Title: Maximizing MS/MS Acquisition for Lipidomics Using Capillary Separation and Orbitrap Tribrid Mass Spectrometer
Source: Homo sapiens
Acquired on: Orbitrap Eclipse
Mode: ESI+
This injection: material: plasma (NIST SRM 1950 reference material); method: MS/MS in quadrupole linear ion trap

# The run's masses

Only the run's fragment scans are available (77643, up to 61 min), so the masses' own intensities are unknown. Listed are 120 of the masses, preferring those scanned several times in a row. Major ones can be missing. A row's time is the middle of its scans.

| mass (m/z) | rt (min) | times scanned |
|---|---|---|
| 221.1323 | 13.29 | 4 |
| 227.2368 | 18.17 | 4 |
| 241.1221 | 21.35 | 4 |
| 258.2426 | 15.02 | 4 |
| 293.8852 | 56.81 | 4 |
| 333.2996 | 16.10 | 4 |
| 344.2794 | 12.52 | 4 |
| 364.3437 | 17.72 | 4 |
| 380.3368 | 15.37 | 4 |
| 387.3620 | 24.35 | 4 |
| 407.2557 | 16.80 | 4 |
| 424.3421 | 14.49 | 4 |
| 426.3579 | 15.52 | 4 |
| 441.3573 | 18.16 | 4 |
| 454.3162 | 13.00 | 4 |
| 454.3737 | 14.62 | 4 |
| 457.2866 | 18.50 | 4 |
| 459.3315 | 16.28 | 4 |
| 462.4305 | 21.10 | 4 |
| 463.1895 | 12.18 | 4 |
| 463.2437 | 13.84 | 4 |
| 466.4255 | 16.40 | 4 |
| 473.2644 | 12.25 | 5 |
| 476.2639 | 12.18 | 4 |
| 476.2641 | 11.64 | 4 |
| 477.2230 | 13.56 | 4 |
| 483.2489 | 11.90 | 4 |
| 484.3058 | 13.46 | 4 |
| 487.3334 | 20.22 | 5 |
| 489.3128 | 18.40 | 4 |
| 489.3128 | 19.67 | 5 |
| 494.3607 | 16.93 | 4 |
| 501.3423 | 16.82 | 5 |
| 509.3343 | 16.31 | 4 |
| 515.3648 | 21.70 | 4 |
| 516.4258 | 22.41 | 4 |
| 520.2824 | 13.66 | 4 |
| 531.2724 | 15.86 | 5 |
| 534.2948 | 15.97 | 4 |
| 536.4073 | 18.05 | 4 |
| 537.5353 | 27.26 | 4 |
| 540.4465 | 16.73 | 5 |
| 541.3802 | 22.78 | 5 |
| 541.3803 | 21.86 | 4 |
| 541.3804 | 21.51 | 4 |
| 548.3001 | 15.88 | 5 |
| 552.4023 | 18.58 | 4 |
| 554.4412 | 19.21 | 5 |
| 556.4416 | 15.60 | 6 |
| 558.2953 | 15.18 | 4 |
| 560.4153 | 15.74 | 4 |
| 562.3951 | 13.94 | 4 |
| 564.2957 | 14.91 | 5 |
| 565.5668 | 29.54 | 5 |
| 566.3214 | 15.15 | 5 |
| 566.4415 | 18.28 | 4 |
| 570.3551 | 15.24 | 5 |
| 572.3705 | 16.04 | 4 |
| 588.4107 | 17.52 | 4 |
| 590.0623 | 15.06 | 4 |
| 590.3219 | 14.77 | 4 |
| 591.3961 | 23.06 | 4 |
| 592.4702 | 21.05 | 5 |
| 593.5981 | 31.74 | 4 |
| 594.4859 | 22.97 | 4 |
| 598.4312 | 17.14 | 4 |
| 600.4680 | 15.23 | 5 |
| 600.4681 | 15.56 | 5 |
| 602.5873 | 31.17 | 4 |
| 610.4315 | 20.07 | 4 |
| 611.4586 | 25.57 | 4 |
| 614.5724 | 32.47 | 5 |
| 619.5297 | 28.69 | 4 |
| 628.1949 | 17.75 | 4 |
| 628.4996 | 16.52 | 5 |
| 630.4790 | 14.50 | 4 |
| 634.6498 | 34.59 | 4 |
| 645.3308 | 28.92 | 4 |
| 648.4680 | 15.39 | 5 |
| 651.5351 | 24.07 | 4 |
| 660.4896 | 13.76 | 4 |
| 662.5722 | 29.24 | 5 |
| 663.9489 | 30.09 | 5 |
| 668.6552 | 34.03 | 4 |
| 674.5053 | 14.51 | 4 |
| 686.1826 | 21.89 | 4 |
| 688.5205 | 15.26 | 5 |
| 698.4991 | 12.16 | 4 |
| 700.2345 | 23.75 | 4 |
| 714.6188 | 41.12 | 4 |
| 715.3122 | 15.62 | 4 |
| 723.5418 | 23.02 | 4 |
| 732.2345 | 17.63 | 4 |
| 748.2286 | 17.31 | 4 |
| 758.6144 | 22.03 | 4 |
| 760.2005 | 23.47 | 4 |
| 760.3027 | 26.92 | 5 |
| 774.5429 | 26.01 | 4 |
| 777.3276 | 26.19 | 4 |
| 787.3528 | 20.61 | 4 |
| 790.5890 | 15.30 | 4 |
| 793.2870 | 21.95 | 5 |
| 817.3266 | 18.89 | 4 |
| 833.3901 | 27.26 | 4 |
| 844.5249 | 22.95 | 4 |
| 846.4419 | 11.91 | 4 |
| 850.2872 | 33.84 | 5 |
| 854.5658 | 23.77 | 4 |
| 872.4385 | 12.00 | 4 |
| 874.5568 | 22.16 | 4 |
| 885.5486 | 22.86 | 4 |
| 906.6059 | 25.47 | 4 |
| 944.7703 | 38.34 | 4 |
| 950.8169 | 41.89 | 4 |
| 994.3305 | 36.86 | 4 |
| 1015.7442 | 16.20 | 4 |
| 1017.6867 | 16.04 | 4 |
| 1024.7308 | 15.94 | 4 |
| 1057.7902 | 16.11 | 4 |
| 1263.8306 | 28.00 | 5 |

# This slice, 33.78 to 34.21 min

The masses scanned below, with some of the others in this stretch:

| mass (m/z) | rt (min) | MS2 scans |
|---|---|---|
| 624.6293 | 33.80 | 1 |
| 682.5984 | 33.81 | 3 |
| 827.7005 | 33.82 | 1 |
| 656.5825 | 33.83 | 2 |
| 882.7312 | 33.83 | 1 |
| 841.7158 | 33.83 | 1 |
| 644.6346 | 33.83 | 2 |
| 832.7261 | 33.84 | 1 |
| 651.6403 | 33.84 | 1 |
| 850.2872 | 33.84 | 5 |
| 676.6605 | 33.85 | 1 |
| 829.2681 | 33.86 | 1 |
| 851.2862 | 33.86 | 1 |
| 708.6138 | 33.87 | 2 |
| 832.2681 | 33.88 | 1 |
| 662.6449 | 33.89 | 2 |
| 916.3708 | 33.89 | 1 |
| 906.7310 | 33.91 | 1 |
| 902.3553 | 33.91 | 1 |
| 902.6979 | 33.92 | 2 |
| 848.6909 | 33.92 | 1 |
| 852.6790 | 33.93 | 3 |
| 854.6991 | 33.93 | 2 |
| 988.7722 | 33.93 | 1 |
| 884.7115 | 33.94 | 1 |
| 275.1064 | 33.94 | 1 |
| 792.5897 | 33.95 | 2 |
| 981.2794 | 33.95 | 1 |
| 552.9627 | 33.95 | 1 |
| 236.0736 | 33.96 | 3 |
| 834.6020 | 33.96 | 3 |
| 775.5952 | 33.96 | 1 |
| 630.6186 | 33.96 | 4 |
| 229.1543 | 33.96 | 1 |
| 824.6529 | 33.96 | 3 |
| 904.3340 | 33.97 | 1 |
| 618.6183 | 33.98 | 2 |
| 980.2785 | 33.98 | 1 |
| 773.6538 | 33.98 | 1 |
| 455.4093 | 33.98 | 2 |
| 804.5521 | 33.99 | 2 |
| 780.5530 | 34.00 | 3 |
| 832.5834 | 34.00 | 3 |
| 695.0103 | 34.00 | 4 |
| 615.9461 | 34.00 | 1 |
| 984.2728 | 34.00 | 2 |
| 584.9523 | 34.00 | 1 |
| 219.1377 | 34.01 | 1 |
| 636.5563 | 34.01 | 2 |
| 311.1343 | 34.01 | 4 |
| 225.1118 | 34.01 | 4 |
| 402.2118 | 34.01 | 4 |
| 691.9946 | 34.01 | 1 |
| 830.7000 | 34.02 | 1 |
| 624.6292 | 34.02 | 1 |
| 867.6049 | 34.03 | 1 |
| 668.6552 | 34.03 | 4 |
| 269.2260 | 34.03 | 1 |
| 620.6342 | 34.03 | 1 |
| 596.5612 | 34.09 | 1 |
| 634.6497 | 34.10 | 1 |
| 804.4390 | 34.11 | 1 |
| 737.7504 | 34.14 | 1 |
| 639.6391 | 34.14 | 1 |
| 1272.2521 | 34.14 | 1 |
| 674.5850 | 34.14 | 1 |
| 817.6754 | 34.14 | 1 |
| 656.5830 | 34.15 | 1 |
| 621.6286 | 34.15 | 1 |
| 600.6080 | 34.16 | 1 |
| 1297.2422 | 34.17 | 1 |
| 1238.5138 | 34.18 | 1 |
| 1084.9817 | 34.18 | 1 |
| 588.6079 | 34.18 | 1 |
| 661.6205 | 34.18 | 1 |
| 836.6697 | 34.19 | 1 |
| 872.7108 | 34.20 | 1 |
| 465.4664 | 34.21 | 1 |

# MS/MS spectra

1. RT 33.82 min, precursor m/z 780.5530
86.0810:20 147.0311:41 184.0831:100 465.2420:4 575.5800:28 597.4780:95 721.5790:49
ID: Tentative composition C44H79NO8P+. A better scan would help confirm this.

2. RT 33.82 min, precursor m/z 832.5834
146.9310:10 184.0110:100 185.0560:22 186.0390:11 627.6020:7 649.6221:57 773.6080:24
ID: Tentative composition C48H83NO8P+. A better scan would help confirm this. Some main peaks are unassigned, so the spectrum may be mixed.

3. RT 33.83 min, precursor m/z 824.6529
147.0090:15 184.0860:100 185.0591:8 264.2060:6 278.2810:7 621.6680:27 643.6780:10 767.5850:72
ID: Tentative composition C48H91NO7P+. A better scan would help confirm this.

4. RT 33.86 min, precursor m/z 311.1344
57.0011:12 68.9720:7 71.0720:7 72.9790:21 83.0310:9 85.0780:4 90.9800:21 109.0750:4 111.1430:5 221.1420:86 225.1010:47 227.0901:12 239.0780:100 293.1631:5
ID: Reads as siloxane background ion. A better scan would help confirm this.

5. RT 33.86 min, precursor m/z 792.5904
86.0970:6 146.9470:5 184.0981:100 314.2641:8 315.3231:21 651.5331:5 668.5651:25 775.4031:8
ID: Peaks explained: 651.5331 C43H71O4+, 146.9470 C3O5P+, 86.0970 C5H12N+. Tentative composition C46H83NO7P+.

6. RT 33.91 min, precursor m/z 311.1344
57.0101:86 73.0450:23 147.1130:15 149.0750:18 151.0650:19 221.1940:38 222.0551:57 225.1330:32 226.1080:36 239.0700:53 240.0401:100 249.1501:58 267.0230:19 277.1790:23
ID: Reads as siloxane background ion. A better scan would help confirm this.

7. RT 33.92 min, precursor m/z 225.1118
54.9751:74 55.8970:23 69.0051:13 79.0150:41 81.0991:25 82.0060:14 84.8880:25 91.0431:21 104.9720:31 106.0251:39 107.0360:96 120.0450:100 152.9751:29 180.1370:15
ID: The ion is C12H17O4+. A better scan would help confirm this. Some main peaks are unassigned, so the spectrum may be mixed.

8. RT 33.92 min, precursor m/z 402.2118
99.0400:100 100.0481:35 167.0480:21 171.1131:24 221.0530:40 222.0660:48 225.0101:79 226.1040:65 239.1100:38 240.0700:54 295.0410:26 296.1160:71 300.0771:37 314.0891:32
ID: Reads as siloxane background ion. A better scan would help confirm this.

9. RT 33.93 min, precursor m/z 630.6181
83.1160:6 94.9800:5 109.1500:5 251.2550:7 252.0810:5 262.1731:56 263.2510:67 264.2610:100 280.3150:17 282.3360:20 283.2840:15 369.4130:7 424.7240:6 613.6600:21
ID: Tentative composition C42H80NO2+. A better scan would help confirm this. Some main peaks are unassigned, so the spectrum may be mixed.

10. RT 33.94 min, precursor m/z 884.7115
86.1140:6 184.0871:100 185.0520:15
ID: Tentative composition C51H99NO8P+. A better scan would help confirm this.

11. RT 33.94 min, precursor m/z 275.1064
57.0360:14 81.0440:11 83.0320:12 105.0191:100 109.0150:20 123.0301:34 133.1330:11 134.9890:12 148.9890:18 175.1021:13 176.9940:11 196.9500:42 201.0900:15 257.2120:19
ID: Unassigned.

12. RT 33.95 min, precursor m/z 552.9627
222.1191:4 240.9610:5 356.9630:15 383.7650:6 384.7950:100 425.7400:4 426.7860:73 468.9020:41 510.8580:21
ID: Reads as inorganic or metal-containing ion.

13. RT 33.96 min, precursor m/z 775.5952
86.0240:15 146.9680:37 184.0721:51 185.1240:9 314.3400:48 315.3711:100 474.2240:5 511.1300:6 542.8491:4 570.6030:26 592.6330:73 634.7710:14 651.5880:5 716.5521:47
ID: Fragments: 314.3400 C20H44NO+, 184.0721 C5H15NO4P+. Tentative composition C42H84N2O8P+.

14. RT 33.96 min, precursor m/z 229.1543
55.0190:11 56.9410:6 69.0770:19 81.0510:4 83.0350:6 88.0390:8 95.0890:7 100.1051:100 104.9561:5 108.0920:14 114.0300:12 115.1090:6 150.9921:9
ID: Tentative composition C11H21N2O3+. A better scan would help confirm this.

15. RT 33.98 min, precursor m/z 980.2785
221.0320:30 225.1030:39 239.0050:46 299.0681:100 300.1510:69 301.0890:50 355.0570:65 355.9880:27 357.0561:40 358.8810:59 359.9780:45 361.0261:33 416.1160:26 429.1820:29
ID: Reads as siloxane background ion. A better scan would help confirm this.

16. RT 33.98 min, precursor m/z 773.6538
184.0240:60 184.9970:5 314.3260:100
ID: Tentative composition C44H90N2O6P+.

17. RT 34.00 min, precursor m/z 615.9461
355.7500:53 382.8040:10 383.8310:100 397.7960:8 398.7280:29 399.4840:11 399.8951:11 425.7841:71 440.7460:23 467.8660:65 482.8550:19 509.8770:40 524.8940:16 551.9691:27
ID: Reads as inorganic or metal-containing ion.

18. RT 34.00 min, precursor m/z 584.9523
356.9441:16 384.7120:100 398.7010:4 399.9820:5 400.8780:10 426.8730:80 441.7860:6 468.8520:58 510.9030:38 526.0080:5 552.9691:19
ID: Reads as inorganic or metal-containing ion.

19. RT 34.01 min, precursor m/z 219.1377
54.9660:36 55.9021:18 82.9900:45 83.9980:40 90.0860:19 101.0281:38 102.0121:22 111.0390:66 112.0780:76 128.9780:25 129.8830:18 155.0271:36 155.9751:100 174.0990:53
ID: Tentative composition C14H19O2+. A better scan would help confirm this. Some main peaks are unassigned, so the spectrum may be mixed.

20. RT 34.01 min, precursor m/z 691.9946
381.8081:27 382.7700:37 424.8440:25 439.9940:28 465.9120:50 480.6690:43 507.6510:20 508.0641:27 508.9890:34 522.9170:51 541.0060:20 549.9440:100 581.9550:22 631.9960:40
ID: Reads as inorganic or metal-containing ion.

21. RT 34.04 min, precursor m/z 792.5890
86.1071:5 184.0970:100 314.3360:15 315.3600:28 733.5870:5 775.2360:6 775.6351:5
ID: A weak lead: PC O-38:6, C46H82NO7P, [M+H]+. A better scan would help confirm this.

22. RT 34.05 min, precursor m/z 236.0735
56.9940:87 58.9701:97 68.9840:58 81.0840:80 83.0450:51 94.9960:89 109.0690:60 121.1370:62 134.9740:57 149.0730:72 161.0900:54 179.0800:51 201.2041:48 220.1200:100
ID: Not annotated.

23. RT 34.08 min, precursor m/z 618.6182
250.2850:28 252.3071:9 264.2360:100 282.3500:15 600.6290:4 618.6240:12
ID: Tentative composition C41H80NO2+. This ion alone may not settle the call. Some main peaks are unassigned, so the spectrum may be mixed.

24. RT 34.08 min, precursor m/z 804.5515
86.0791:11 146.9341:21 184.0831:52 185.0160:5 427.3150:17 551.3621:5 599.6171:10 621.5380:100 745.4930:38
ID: The ion is C44H80NNaO8P+. A better scan would help confirm this.

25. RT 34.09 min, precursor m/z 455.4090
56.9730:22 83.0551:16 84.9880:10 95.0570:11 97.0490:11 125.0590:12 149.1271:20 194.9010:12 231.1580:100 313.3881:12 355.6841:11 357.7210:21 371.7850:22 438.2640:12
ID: Assigned ions: 231.1580 C12H23O4+, 125.0590 C7H9O2+. Tentative composition C28H55O4+.

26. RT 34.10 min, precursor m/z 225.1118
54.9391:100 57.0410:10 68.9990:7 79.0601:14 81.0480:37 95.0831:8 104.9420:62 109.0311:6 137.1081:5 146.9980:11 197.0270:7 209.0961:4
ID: The ion is C12H17O4+. A better scan would help confirm this.

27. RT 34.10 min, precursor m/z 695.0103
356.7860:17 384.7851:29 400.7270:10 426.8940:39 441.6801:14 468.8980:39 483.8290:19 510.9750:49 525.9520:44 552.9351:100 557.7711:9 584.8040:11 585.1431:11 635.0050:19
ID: Reads as inorganic or metal-containing ion.

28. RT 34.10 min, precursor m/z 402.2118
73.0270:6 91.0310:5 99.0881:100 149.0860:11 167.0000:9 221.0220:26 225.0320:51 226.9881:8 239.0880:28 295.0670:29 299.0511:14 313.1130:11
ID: Reads as siloxane background ion. A better scan would help confirm this.

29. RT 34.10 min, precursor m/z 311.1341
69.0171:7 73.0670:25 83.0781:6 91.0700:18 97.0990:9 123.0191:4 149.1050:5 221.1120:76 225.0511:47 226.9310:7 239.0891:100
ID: Reads as siloxane background ion. A better scan would help confirm this.

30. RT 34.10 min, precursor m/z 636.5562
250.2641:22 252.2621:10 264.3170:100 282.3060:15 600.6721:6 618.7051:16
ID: Tentative composition C39H74NO5+. Some main peaks are unassigned, so the spectrum may be mixed.

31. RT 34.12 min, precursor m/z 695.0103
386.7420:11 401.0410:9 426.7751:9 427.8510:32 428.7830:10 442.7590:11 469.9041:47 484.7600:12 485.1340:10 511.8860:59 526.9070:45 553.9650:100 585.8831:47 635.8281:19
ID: Reads as inorganic or metal-containing ion.

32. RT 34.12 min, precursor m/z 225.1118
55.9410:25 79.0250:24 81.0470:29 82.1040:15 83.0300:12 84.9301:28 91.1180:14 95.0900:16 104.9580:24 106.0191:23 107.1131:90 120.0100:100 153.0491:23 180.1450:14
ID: The ion is C12H17O4+. A better scan would help confirm this. Some main peaks are unassigned, so the spectrum may be mixed.

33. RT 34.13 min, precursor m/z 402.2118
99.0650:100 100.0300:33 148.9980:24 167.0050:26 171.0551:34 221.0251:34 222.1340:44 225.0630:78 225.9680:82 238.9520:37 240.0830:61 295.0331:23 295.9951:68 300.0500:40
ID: Reads as siloxane background ion. A better scan would help confirm this.

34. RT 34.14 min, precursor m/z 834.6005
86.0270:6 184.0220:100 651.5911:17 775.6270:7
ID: Tentative composition C48H85NO8P+.

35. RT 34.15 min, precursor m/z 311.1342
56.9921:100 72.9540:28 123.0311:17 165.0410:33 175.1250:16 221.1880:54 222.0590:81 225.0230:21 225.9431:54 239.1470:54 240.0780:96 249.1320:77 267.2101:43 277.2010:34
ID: Reads as siloxane background ion. A better scan would help confirm this.

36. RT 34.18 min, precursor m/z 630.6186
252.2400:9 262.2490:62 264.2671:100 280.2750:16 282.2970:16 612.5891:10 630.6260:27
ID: Tentative composition C42H80NO2+.

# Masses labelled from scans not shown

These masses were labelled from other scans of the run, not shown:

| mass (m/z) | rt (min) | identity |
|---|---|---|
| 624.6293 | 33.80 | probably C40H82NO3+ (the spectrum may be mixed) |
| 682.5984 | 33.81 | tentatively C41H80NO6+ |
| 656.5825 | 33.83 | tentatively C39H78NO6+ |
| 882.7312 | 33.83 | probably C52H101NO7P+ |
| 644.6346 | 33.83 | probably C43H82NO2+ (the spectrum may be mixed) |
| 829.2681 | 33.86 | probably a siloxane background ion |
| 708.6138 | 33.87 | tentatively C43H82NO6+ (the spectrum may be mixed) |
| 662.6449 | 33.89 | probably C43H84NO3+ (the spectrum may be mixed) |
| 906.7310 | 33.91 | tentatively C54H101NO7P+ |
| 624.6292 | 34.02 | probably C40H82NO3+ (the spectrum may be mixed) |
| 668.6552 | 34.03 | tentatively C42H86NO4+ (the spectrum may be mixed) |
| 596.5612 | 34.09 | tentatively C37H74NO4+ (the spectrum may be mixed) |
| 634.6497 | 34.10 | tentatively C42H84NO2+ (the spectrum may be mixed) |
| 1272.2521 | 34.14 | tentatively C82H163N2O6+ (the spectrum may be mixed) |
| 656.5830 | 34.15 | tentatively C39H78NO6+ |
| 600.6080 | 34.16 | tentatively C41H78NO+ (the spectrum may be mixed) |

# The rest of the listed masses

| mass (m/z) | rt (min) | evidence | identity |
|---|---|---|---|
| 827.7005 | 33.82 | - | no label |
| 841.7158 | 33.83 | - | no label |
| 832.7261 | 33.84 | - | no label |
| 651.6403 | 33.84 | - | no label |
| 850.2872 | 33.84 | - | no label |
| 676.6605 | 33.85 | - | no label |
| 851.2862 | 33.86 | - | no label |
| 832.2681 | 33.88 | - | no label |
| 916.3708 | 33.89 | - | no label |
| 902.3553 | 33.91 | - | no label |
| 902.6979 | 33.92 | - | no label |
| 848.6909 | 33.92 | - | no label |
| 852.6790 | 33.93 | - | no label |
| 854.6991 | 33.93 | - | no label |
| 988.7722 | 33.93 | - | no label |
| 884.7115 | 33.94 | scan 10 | tentatively C51H99NO8P+ |
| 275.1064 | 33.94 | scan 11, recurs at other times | no label (perhaps background, or a peak's tail) |
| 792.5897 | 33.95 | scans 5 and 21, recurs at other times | tentatively PC O-38:6, C46H82NO7P [M+H]+ (perhaps background, or a peak's tail) |
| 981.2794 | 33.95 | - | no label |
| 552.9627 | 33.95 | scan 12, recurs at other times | probably an inorganic or metal-containing ion (perhaps background, or a peak's tail) |
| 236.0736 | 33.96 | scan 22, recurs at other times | no label (perhaps background, or a peak's tail) |
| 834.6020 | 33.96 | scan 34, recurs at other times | tentatively C48H85NO8P+ (perhaps background, or a peak's tail) |
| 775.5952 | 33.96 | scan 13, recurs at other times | tentatively C42H84N2O8P+ (perhaps background, or a peak's tail) |
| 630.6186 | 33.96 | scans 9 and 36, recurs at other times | tentatively C42H80NO2+ (the spectrum may be mixed) (perhaps background, or a peak's tail) |
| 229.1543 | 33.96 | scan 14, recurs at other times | tentatively C11H21N2O3+ (perhaps background, or a peak's tail) |
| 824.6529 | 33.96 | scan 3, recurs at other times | tentatively C48H91NO7P+ (perhaps background, or a peak's tail) |
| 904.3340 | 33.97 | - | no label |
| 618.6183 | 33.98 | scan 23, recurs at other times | tentatively C41H80NO2+ (the spectrum may be mixed) (perhaps background, or a peak's tail) |
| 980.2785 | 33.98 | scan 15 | probably a siloxane background ion |
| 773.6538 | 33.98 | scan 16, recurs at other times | tentatively C44H90N2O6P+ (perhaps background, or a peak's tail) |
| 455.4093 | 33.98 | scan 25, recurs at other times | tentatively C28H55O4+ (perhaps background, or a peak's tail) |
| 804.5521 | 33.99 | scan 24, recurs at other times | probably C44H80NNaO8P+ (perhaps background, or a peak's tail) |
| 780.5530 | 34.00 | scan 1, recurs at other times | tentatively C44H79NO8P+ (perhaps background, or a peak's tail) |
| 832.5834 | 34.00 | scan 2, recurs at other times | tentatively C48H83NO8P+ (the spectrum may be mixed) (perhaps background, or a peak's tail) |
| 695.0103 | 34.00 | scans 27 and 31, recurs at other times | probably an inorganic or metal-containing ion (perhaps background, or a peak's tail) |
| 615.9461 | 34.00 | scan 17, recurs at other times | probably an inorganic or metal-containing ion (perhaps background, or a peak's tail) |
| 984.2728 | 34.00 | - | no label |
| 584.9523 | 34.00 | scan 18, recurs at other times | probably an inorganic or metal-containing ion (perhaps background, or a peak's tail) |
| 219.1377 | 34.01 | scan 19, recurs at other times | tentatively C14H19O2+ (the spectrum may be mixed) (perhaps background, or a peak's tail) |
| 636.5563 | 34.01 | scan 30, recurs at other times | tentatively C39H74NO5+ (the spectrum may be mixed) (perhaps background, or a peak's tail) |
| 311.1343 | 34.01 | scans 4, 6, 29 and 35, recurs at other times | probably a siloxane background ion (perhaps background, or a peak's tail) |
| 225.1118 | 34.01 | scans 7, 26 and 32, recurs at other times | probably C12H17O4+ (the spectrum may be mixed) (perhaps background, or a peak's tail) |
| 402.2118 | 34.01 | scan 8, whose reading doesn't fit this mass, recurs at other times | no label (perhaps background, or a peak's tail) |
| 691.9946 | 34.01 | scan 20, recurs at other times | probably an inorganic or metal-containing ion (perhaps background, or a peak's tail) |
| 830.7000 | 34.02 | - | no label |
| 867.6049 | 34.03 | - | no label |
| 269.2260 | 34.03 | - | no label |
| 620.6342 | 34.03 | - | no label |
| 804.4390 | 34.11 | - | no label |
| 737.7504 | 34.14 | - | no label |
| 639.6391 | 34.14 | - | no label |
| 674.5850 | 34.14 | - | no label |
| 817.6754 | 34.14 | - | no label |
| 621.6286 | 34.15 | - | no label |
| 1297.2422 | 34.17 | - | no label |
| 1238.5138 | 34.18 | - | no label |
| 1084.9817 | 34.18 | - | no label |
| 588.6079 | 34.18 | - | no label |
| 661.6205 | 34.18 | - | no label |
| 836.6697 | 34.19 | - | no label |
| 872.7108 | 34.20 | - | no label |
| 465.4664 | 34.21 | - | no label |